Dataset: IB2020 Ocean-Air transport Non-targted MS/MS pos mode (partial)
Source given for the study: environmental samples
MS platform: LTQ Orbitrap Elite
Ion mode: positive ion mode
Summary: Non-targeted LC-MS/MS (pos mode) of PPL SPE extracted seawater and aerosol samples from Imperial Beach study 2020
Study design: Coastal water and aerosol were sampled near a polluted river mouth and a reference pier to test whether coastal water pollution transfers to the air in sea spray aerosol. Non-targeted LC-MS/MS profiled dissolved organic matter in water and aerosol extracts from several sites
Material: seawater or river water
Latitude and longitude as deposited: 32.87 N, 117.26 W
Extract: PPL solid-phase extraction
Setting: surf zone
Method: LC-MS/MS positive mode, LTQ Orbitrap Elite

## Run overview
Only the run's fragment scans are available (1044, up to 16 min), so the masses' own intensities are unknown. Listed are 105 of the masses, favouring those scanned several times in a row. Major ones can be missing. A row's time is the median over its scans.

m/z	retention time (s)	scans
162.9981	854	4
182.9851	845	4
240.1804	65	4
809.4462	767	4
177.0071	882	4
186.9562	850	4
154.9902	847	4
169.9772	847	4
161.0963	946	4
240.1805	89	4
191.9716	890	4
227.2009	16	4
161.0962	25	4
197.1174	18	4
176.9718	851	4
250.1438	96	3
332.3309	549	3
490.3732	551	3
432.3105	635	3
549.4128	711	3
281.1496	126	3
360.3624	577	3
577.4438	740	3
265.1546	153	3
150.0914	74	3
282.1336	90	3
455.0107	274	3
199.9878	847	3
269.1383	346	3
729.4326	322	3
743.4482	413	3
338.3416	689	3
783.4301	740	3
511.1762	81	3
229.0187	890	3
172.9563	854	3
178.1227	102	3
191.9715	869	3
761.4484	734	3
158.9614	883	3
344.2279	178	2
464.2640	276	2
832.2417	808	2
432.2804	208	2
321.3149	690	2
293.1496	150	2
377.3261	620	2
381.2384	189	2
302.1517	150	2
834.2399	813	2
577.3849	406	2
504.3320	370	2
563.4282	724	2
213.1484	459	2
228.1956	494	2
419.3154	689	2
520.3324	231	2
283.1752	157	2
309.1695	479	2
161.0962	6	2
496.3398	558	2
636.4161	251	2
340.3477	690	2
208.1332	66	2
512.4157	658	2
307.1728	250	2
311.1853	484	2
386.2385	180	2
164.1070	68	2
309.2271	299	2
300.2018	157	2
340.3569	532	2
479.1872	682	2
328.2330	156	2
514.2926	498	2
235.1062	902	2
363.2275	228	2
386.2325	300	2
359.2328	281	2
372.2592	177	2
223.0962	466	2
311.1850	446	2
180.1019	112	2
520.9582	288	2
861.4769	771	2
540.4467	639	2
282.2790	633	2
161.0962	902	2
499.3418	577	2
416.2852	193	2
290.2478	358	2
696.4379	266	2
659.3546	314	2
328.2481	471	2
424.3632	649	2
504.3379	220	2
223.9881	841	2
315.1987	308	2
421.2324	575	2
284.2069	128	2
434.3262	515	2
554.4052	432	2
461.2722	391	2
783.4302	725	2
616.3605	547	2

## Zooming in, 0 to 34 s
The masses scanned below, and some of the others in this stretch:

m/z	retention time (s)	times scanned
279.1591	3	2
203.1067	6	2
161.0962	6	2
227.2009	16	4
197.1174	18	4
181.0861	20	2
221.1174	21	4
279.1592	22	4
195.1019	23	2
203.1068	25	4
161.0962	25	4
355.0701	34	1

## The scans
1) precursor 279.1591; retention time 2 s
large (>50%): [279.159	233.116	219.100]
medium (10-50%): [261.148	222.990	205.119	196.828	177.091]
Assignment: Composition C16H23O4+; not identified further.
Annotated peaks: 279.159 = C16H23O4+ (precursor); 261.148 = C16H21O3+ loss of H2O; 233.116 = C14H17O3+ loss of C2H6O; 219.100 = C13H15O3+ loss of C3H8O; 177.091 = C11H13O2+

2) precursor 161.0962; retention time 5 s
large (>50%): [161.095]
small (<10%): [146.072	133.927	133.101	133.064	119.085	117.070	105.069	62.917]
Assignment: Composition C11H13O+; not identified further.
Annotated peaks: 161.095 = C11H13O+ (precursor); 146.072 = C10H10O+•; 133.101 = C10H13+ loss of CO; 133.064 = C9H9O+ loss of C2H4; 119.085 = C9H11+ loss of C2H2O; 117.070 = C9H9+ loss of C2H4O; 105.069 = C8H9+ loss of C3H4O

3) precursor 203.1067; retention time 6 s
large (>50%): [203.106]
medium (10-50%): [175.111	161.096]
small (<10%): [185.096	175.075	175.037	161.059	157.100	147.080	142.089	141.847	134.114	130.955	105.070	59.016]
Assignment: Composition C13H15O2+; not identified further.
Annotated peaks: 203.106 = C13H15O2+ (precursor); 185.096 = C13H13O+ loss of H2O; 175.111 = C12H15O+ loss of CO; 175.075 = C11H11O2+ loss of C2H4; 161.096 = C11H13O+ loss of C2H2O; 161.059 = C10H9O2+ loss of C3H6; 157.100 = C12H13+ loss of CH2O2; 147.080 = C10H11O+ loss of C3H4O; 105.070 = C8H9+ loss of C5H6O2

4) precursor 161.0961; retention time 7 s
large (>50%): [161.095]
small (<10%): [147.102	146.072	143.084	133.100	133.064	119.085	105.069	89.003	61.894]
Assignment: Composition C11H13O+; not identified further.
Annotated peaks: 161.095 = C11H13O+ (precursor); 146.072 = C10H10O+•; 143.084 = C11H11+ loss of H2O; 133.100 = C10H13+ loss of CO; 133.064 = C9H9O+ loss of C2H4; 119.085 = C9H11+ loss of C2H2O; 105.069 = C8H9+ loss of C3H4O

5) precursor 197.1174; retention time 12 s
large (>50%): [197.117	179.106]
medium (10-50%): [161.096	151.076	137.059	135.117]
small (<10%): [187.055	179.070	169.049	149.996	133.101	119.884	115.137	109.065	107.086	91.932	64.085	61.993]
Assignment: Likely Loliolide, CC1(C)CC(O)CC2(C)OC(=O)C=C12 or a close isomer (C11H16O3, [M+H]+). Likely class: Benzofurans.
Chance of each structure for C11H16O3 [M+H]+: Loliolide, CC1(C)CC(O)CC2(C)OC(=O)C=C12: 0.41; not listed: 0.59
Annotated peaks: 197.117 = C11H17O3+ (precursor); 179.106 = C11H15O2+ loss of H2O; 161.096 = C11H13O+ loss of 2 H2O; 151.076 = C9H11O2+ loss of C2H6O; 137.059 = C8H9O2+ loss of C3H8O; 135.117 = C10H15+ loss of CH2O3; 133.101 = C10H13+ loss of CH2O2 + H2O; 109.065 = C7H9O+ loss of C4H8O2; 107.086 = C8H11+ loss of C3H6O3

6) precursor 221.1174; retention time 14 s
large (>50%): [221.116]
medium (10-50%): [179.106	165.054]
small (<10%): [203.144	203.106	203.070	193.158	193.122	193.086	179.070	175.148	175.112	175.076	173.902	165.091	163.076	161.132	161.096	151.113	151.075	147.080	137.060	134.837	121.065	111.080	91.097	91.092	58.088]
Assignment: Ion C13H17O3+, likely [M+H]+ of C13H16O3; structure open.
Annotated peaks: 221.116 = C13H17O3+ (precursor); 203.106 = C13H15O2+ loss of H2O; 193.122 = C12H17O2+ loss of CO; 179.106 = C11H15O2+ loss of C2H2O; 179.070 = C10H11O3+ loss of C3H6; 165.054 = C9H9O3+ loss of C4H8; 163.076 = C10H11O2+ loss of C3H6O; 161.096 = C11H13O+ loss of C2H4O2; 147.080 = C10H11O+ loss of C3H6O2; 137.060 = C8H9O2+ loss of C5H8O; 121.065 = C8H9O+

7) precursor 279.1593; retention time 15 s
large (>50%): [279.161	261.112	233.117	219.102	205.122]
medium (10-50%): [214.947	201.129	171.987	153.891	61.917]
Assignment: Best ion formula, uncertain: C16H23O4+.

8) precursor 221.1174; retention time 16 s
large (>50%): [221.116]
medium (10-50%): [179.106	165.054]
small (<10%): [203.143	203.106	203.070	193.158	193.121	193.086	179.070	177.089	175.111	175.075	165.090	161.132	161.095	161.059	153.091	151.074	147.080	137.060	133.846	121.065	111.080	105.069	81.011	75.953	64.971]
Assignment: Composition C13H17O3+; not identified further.
Annotated peaks: 221.116 = C13H17O3+ (precursor); 203.106 = C13H15O2+ loss of H2O; 193.121 = C12H17O2+ loss of CO; 193.086 = C11H13O3+ loss of C2H4; 179.106 = C11H15O2+ loss of C2H2O; 179.070 = C10H11O3+ loss of C3H6; 175.111 = C12H15O+ loss of CH2O2; 175.075 = C11H11O2+ loss of C2H6O; 165.090 = C10H13O2+ loss of C3H4O; 165.054 = C9H9O3+ loss of C4H8; 161.095 = C11H13O+ loss of C2H4O2; 161.059 = C10H9O2+ loss of C3H8O; 153.091 = C9H13O2+ loss of C4H4O; 147.080 = C10H11O+ loss of C3H6O2; 137.060 = C8H9O2+ loss of C5H8O; 121.065 = C8H9O+; 111.080 = C7H11O+

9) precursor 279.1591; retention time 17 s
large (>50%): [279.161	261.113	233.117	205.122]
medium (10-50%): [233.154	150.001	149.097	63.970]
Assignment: Best ion formula, uncertain: C16H23O4+.

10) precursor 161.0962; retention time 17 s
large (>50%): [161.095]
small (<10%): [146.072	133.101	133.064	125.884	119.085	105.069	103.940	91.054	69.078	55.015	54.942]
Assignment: Composition C11H13O+; not identified further.
Annotated peaks: 161.095 = C11H13O+ (precursor); 146.072 = C10H10O+•; 133.101 = C10H13+ loss of CO; 133.064 = C9H9O+ loss of C2H4; 119.085 = C9H11+ loss of C2H2O; 105.069 = C8H9+ loss of C3H4O; 91.054 = C7H7+ loss of C4H6O

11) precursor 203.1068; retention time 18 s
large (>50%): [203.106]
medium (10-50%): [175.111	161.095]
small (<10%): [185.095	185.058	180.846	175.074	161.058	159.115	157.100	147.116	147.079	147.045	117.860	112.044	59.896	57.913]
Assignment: Composition C13H15O2+; not identified further.
Annotated peaks: 203.106 = C13H15O2+ (precursor); 185.095 = C13H13O+ loss of H2O; 175.111 = C12H15O+ loss of CO; 175.074 = C11H11O2+ loss of C2H4; 161.095 = C11H13O+ loss of C2H2O; 159.115 = C12H15+ loss of CO2; 157.100 = C12H13+ loss of CH2O2; 147.116 = C11H15+ loss of C2O2; 147.079 = C10H11O+ loss of C3H4O

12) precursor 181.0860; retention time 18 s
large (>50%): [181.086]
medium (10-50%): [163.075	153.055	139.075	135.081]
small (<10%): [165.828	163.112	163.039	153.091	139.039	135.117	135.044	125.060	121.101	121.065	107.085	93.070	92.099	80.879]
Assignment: Ion C10H13O3+, likely [M+H]+ of C10H12O3; structure open.
Chance of each structure for C10H12O3 [M+H]+: COc1ccc(CCC(=O)O)cc1: 0.11; not listed: 0.89
Annotated peaks: 181.086 = C10H13O3+ (precursor); 163.075 = C10H11O2+ loss of H2O; 153.091 = C9H13O2+ loss of CO; 153.055 = C8H9O3+ loss of C2H4; 139.075 = C8H11O2+ loss of C2H2O; 139.039 = C7H7O3+ loss of C3H6; 135.081 = C9H11O+ loss of CH2O2; 135.044 = C8H7O2+ loss of C2H6O; 125.060 = C7H9O2+ loss of C3H4O; 121.065 = C8H9O+ loss of C2H4O2; 107.085 = C8H11+ loss of C2H2O3; 93.070 = C7H9+ loss of C3H4O3

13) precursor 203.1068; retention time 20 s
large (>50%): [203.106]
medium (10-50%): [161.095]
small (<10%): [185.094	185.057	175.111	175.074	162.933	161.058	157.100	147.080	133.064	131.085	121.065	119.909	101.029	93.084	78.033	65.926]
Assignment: Composition C13H15O2+; not identified further.
Annotated peaks: 203.106 = C13H15O2+ (precursor); 175.111 = C12H15O+ loss of CO; 175.074 = C11H11O2+ loss of C2H4; 161.095 = C11H13O+ loss of C2H2O; 161.058 = C10H9O2+ loss of C3H6; 157.100 = C12H13+ loss of CH2O2; 147.080 = C10H11O+ loss of C3H4O; 133.064 = C9H9O+ loss of C4H6O; 131.085 = C10H11+ loss of C3H4O2

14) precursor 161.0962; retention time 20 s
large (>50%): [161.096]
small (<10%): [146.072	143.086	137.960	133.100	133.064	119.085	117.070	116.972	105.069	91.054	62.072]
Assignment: Composition C11H13O+; not identified further.
Annotated peaks: 161.096 = C11H13O+ (precursor); 146.072 = C10H10O+•; 133.100 = C10H13+ loss of CO; 133.064 = C9H9O+ loss of C2H4; 119.085 = C9H11+ loss of C2H2O; 117.070 = C9H9+ loss of C2H4O; 105.069 = C8H9+ loss of C3H4O; 91.054 = C7H7+ loss of C4H6O

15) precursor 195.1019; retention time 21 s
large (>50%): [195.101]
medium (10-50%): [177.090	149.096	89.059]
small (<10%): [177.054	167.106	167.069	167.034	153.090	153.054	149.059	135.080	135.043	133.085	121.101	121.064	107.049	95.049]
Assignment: Ion C11H15O3+, likely [M+H]+ of C11H14O3; structure open.
Annotated peaks: 195.101 = C11H15O3+ (precursor); 177.090 = C11H13O2+ loss of H2O; 167.106 = C10H15O2+ loss of CO; 167.069 = C9H11O3+ loss of C2H4; 153.090 = C9H13O2+ loss of C2H2O; 153.054 = C8H9O3+ loss of C3H6; 149.096 = C10H13O+ loss of CH2O2; 149.059 = C9H9O2+ loss of C2H6O; 135.080 = C9H11O+ loss of C2H4O2; 135.043 = C8H7O2+ loss of C3H8O; 121.101 = C9H13+ loss of C2H2O3; 121.064 = C8H9O+ loss of C3H6O2; 107.049 = C7H7O+ loss of C4H8O2; 95.049 = C6H7O+

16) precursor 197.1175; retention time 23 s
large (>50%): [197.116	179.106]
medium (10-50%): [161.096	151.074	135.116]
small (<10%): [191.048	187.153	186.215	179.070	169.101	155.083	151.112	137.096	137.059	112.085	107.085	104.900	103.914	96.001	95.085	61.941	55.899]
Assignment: [M+H]+ of C11H16O3; best candidate, uncertain: Loliolide, CC1(C)CC(O)CC2(C)OC(=O)C=C12.
Chance of each structure for C11H16O3 [M+H]+: Loliolide, CC1(C)CC(O)CC2(C)OC(=O)C=C12: 0.59; not listed: 0.41
Annotated peaks: 197.116 = C11H17O3+ (precursor); 179.106 = C11H15O2+ loss of H2O; 161.096 = C11H13O+ loss of 2 H2O; 151.112 = C10H15O+ loss of CH2O2; 151.074 = C9H11O2+ loss of C2H6O; 137.096 = C9H13O+ loss of C2H4O2; 137.059 = C8H9O2+ loss of C3H8O; 135.116 = C10H15+ loss of CH2O3; 107.085 = C8H11+ loss of C3H6O3; 95.085 = C7H11+

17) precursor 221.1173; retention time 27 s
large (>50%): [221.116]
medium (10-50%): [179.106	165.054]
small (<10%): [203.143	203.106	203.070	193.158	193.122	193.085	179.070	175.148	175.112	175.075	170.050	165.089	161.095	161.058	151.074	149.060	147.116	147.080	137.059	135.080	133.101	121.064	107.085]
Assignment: Composition C13H17O3+; not identified further.
Annotated peaks: 221.116 = C13H17O3+ (precursor); 203.106 = C13H15O2+ loss of H2O; 193.122 = C12H17O2+ loss of CO; 193.085 = C11H13O3+ loss of C2H4; 179.106 = C11H15O2+ loss of C2H2O; 179.070 = C10H11O3+ loss of C3H6; 175.112 = C12H15O+ loss of CH2O2; 175.075 = C11H11O2+ loss of C2H6O; 165.054 = C9H9O3+ loss of C4H8; 161.095 = C11H13O+ loss of C2H4O2; 147.080 = C10H11O+ loss of C3H6O2; 137.059 = C8H9O2+ loss of C5H8O; 133.101 = C10H13+ loss of C3H4O3; 121.064 = C8H9O+

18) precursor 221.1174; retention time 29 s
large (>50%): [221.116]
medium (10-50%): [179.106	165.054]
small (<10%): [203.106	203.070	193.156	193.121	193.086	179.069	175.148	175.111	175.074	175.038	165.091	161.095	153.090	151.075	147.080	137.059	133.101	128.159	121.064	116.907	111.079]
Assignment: Composition C13H17O3+; not identified further.
Annotated peaks: 221.116 = C13H17O3+ (precursor); 203.106 = C13H15O2+ loss of H2O; 193.121 = C12H17O2+ loss of CO; 193.086 = C11H13O3+ loss of C2H4; 179.106 = C11H15O2+ loss of C2H2O; 179.069 = C10H11O3+ loss of C3H6; 175.111 = C12H15O+ loss of CH2O2; 175.074 = C11H11O2+ loss of C2H6O; 165.091 = C10H13O2+ loss of C3H4O; 165.054 = C9H9O3+ loss of C4H8; 161.095 = C11H13O+ loss of C2H4O2; 153.090 = C9H13O2+ loss of C4H4O; 151.075 = C9H11O2+ loss of C4H6O; 147.080 = C10H11O+ loss of C3H6O2; 137.059 = C8H9O2+ loss of C5H8O; 133.101 = C10H13+ loss of C3H4O3; 121.064 = C8H9O+

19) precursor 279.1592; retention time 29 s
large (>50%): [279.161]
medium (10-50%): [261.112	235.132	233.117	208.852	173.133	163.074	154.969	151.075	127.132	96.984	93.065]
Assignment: Best ion formula, uncertain: C16H23O4+.

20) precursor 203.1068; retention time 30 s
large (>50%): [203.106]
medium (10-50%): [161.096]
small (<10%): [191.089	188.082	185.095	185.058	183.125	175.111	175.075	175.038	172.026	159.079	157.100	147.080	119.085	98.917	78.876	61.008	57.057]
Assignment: Composition C13H15O2+; not identified further.
Annotated peaks: 203.106 = C13H15O2+ (precursor); 185.095 = C13H13O+ loss of H2O; 175.111 = C12H15O+ loss of CO; 175.075 = C11H11O2+ loss of C2H4; 161.096 = C11H13O+ loss of C2H2O; 159.079 = C11H11O+ loss of C2H4O; 157.100 = C12H13+ loss of CH2O2; 147.080 = C10H11O+ loss of C3H4O; 119.085 = C9H11+ loss of C4H4O2

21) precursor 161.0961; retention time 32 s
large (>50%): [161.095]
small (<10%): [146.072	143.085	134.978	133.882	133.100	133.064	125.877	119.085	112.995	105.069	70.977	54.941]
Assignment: Composition C11H13O+; not identified further.
Annotated peaks: 161.095 = C11H13O+ (precursor); 146.072 = C10H10O+•; 143.085 = C11H11+ loss of H2O; 133.100 = C10H13+ loss of CO; 133.064 = C9H9O+ loss of C2H4; 119.085 = C9H11+ loss of C2H2O; 105.069 = C8H9+ loss of C3H4O

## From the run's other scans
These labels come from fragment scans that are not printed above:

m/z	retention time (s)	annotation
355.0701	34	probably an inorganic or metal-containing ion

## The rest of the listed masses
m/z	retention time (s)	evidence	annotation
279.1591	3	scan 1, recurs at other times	C16H23O4+ (perhaps background, or a peak's tail)
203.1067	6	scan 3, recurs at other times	C13H15O2+ (perhaps background, or a peak's tail)
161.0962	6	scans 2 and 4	C11H13O+
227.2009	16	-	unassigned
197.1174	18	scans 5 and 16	likely Loliolide or an isomer, C11H16O3 [M+H]+
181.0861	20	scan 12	probably C10H12O3 [M+H]+
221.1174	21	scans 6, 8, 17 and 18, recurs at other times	probably C13H16O3 [M+H]+ (perhaps background, or a peak's tail)
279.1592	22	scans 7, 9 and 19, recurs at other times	tentatively C16H23O4+ (perhaps background, or a peak's tail)
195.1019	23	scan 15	probably C11H14O3 [M+H]+
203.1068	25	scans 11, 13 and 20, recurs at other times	C13H15O2+ (perhaps background, or a peak's tail)
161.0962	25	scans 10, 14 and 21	C11H13O+